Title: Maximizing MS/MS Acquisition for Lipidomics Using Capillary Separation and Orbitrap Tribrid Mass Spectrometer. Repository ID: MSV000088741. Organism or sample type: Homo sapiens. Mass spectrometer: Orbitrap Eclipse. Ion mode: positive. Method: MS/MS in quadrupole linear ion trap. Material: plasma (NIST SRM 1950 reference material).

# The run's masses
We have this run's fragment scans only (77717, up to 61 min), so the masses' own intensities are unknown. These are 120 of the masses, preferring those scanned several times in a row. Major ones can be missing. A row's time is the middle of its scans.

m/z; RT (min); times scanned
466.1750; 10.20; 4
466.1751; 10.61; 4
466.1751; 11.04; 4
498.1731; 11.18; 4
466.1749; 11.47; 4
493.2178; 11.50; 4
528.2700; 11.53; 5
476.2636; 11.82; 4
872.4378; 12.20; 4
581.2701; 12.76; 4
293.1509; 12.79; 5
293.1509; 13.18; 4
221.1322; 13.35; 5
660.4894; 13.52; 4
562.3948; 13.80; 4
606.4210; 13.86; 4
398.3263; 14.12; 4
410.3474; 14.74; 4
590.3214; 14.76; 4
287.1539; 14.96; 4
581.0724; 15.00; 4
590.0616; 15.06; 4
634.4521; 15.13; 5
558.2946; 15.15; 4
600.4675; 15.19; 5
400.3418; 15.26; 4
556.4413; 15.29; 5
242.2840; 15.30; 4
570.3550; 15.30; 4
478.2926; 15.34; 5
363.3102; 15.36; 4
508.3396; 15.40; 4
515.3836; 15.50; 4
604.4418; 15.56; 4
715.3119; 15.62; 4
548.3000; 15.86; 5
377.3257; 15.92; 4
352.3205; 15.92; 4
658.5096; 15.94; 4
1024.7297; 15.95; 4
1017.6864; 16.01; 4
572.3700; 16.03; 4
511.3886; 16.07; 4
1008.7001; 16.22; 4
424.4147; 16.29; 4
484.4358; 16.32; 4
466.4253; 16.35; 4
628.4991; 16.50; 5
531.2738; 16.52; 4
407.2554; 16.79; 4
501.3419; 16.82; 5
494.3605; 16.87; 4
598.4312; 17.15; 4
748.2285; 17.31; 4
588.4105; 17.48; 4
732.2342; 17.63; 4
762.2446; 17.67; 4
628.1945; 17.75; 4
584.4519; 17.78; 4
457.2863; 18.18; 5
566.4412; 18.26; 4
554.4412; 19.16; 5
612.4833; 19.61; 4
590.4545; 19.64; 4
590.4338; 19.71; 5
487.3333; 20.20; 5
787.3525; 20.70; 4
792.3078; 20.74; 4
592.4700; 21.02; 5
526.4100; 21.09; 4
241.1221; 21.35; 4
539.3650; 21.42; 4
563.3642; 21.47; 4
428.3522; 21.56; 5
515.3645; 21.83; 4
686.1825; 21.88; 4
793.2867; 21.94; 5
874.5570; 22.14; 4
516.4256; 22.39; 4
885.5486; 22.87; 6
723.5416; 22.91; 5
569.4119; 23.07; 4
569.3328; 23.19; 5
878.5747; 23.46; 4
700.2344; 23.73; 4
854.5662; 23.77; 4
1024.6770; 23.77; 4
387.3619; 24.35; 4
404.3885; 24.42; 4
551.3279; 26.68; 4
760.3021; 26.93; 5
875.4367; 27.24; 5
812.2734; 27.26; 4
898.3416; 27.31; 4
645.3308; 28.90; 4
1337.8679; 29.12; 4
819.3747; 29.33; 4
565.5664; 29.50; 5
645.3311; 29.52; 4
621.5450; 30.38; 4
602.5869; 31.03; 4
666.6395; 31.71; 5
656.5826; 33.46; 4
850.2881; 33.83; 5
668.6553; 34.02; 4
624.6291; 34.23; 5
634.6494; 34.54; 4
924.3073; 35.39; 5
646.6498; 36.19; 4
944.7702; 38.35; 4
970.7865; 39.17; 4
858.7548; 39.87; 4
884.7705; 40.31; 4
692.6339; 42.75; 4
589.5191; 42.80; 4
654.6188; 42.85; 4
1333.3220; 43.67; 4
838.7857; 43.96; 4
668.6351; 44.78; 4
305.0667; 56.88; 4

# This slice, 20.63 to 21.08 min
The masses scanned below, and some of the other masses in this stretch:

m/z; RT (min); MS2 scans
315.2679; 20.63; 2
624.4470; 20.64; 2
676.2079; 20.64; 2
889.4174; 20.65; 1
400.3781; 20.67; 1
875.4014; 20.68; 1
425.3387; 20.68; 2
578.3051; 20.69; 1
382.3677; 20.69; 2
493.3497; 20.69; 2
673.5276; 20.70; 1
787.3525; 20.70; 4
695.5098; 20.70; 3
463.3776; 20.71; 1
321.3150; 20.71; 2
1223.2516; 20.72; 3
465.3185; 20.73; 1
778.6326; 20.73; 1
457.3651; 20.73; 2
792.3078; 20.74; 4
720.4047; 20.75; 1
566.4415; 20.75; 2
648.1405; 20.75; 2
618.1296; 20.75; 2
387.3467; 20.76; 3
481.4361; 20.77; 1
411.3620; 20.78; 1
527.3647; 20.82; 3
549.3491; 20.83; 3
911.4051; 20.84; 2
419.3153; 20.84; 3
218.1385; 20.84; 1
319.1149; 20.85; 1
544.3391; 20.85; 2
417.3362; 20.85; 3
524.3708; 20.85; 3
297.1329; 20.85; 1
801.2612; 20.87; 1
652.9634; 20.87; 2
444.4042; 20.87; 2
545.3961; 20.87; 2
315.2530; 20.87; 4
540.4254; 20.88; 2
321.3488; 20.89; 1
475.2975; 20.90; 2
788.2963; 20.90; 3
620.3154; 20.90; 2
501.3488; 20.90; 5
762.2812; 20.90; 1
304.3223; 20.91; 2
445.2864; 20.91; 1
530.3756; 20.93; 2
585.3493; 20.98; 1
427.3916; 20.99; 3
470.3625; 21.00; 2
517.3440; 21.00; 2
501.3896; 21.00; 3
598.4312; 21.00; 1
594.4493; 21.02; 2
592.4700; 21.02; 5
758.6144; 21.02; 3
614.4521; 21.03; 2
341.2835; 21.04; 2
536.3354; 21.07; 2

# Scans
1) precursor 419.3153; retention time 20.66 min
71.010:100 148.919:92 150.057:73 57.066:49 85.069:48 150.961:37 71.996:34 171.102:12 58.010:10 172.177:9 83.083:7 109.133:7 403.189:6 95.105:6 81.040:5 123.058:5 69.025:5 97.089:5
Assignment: Composition C26H43O4+; not identified further. This scan alone may not settle the call. Much of the strong signal is not assigned to this ion.

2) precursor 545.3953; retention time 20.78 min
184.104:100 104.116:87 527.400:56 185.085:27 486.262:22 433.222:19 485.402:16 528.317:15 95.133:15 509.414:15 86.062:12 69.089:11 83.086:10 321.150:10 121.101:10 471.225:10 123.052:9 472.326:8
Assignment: Not annotated.

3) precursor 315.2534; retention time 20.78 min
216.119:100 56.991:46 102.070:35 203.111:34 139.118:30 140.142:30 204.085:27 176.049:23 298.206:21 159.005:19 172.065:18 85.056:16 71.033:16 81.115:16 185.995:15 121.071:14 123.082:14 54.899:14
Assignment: Tentative composition C18H35O4+. This scan alone may not settle the call. Much of the strong signal is not assigned to this ion.

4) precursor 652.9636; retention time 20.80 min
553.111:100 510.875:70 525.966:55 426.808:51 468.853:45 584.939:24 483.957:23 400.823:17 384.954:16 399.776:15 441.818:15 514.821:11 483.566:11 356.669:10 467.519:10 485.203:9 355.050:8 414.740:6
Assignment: Likely inorganic or metal-containing ion. (p = 0.65)

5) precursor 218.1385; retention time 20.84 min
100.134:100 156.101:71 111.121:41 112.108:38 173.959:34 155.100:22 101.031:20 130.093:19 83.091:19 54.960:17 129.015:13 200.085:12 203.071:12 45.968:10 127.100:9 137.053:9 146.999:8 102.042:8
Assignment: Tentative composition C10H20NO4+. Much of the strong signal is not assigned to this ion.

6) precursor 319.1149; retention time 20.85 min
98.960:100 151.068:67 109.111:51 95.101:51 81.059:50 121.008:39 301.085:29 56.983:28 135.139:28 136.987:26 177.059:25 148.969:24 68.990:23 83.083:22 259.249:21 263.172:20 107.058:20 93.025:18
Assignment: Tentative composition C15H20NaO6+. Much of the strong signal is not assigned to this ion.

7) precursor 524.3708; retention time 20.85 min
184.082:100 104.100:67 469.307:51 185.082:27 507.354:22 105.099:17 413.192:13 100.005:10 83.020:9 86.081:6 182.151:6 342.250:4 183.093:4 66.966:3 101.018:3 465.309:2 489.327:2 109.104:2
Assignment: Tentative composition C26H55NO7P+. This scan alone may not settle the call. Much of the strong signal is not assigned to this ion.

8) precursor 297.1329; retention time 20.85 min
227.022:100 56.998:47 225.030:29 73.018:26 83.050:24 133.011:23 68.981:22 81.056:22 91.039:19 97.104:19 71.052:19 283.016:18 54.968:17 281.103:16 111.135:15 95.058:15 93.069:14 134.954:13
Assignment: No confident match or formula.

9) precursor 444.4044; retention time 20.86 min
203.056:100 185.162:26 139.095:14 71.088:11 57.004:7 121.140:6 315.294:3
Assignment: Composition C26H54NO4+; not identified further. This scan alone may not settle the call.

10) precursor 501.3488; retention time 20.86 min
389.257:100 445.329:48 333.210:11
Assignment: Composition C31H50O3P+; not identified further. This scan alone may not settle the call.

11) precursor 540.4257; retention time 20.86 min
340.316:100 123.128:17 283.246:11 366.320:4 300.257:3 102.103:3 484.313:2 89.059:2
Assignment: Tentative composition C31H58NO6+.

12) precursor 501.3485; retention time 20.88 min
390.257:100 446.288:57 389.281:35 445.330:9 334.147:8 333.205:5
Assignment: Composition C31H50O3P+; not identified further. This scan alone may not settle the call. Much of the strong signal is not assigned to this ion.

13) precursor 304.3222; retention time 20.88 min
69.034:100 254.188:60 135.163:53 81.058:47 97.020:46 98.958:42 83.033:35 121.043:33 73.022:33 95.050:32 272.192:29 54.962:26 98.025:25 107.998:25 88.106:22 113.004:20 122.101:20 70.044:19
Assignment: No confident match or formula.

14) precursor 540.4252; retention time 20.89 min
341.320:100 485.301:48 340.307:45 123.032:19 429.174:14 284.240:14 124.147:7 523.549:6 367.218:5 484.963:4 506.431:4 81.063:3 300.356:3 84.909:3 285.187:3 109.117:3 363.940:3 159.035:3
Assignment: Tentative composition C31H58NO6+. This scan alone may not settle the call. Much of the strong signal is not assigned to this ion.

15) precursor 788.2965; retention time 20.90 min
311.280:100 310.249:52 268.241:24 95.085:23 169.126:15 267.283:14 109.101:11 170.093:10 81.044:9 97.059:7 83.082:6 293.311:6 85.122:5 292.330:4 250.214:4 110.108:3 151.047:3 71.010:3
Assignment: Tentative composition C35H50NO19+. (p = 0.54).
Peak formulas, by exact mass: 109.101 = C8H13+; 95.085 = C7H11+

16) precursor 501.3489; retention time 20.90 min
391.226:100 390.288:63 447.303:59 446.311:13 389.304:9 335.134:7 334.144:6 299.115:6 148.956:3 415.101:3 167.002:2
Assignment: Composition C31H50O3P+; not identified further. This scan alone may not settle the call.

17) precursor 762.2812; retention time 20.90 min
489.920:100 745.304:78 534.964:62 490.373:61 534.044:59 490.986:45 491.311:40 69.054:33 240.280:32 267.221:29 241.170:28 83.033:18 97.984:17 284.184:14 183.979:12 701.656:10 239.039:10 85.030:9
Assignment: Tentative composition C33H48NO19+. This scan alone may not settle the call. Much of the strong signal is not assigned to this ion.

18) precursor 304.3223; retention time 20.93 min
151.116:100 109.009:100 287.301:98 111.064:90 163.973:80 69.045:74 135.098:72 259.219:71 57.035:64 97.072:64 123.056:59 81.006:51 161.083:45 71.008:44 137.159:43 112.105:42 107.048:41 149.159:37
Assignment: Unassigned.

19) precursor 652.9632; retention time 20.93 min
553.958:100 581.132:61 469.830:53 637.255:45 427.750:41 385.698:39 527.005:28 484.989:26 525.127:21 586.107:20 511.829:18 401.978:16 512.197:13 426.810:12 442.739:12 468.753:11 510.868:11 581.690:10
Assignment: Likely inorganic or metal-containing ion. (p = 0.65)

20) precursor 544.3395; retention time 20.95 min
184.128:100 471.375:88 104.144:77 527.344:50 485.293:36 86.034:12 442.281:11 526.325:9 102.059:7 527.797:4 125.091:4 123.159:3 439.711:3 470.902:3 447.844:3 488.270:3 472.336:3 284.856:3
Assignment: Composition C28H51NO7P+; not identified further. This scan alone may not settle the call. Much of the strong signal is not assigned to this ion.

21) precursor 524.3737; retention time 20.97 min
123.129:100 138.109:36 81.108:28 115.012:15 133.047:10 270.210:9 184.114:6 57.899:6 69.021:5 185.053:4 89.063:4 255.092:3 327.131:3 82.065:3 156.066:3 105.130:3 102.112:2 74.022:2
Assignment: Tentative composition C26H55NO7P+. This scan alone may not settle the call. Much of the strong signal is not assigned to this ion.

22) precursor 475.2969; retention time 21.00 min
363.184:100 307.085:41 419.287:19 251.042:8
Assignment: Composition C28H44O4P+; not identified further. This scan alone may not settle the call. Much of the strong signal is not assigned to this ion.

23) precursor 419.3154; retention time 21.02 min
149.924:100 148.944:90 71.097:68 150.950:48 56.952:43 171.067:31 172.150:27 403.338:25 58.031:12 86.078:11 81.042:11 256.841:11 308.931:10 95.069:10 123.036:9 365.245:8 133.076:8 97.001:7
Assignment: Tentative composition C26H43O4+. This scan alone may not settle the call. Much of the strong signal is not assigned to this ion.

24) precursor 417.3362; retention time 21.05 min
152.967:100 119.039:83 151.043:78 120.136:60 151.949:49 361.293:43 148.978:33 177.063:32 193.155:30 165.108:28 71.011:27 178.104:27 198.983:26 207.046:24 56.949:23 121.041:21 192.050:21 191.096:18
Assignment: Tentative composition C27H45O3+. Much of the strong signal is not assigned to this ion.

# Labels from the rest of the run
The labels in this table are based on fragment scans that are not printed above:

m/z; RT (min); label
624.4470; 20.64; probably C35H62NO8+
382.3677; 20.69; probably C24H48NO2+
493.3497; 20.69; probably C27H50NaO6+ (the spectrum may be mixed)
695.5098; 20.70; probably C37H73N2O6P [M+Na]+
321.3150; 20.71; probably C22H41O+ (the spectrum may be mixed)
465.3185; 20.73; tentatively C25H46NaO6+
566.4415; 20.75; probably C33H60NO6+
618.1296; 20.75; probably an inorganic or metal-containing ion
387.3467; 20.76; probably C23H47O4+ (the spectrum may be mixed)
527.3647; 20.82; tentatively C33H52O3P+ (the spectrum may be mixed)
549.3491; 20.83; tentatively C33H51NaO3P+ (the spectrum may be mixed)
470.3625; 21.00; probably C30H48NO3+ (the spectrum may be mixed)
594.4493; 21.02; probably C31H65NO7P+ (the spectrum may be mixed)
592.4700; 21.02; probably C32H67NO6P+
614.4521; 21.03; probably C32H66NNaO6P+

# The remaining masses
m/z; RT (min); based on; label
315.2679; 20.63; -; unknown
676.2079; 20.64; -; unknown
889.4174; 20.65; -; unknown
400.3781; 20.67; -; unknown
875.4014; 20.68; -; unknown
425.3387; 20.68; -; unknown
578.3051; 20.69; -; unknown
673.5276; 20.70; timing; probably [M+H]+ of the molecule that gives 695.5098 (C37H73N2O6P)
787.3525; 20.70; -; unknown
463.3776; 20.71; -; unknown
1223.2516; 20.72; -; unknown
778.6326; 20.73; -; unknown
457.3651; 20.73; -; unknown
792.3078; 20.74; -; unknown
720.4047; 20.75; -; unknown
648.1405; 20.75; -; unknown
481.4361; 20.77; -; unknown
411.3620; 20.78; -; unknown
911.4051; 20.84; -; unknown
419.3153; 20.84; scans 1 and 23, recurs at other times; probably C26H43O4+ (the spectrum may be mixed) (perhaps background, or a peak's tail)
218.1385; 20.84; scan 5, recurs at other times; tentatively C10H20NO4+ (the spectrum may be mixed) (perhaps background, or a peak's tail)
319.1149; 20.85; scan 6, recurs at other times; tentatively C15H20NaO6+ (the spectrum may be mixed) (perhaps background, or a peak's tail)
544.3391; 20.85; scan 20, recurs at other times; probably C28H51NO7P+ (the spectrum may be mixed) (perhaps background, or a peak's tail)
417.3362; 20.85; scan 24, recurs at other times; tentatively C27H45O3+ (the spectrum may be mixed) (perhaps background, or a peak's tail)
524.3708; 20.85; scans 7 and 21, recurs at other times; tentatively C26H55NO7P+ (the spectrum may be mixed) (perhaps background, or a peak's tail)
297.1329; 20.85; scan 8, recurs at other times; unknown (perhaps background, or a peak's tail)
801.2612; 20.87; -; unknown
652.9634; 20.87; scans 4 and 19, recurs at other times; probably an inorganic or metal-containing ion (perhaps background, or a peak's tail)
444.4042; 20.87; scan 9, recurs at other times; probably C26H54NO4+ (perhaps background, or a peak's tail)
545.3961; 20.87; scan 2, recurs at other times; unknown (perhaps background, or a peak's tail)
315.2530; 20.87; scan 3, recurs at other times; tentatively C18H35O4+ (the spectrum may be mixed) (perhaps background, or a peak's tail)
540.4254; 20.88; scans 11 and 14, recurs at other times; tentatively C31H58NO6+ (perhaps background, or a peak's tail)
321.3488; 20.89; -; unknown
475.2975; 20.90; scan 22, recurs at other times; probably C28H44O4P+ (the spectrum may be mixed) (perhaps background, or a peak's tail)
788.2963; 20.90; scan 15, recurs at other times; tentatively C35H50NO19+ (perhaps background, or a peak's tail)
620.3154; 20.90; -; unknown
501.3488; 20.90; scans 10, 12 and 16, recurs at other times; probably C31H50O3P+ (perhaps background, or a peak's tail)
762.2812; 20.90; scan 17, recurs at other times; tentatively C33H48NO19+ (the spectrum may be mixed) (perhaps background, or a peak's tail)
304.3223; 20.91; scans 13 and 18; unknown
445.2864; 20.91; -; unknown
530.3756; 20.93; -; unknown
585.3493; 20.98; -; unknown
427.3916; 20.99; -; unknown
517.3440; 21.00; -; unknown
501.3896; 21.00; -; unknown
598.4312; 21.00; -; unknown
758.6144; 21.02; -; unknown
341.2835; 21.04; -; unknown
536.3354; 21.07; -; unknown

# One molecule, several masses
- At 20.70 min, 2 masses probably come from one molecule, C37H73N2O6P: 695.5098 [M+Na]+ and 673.5276 [M+H]+.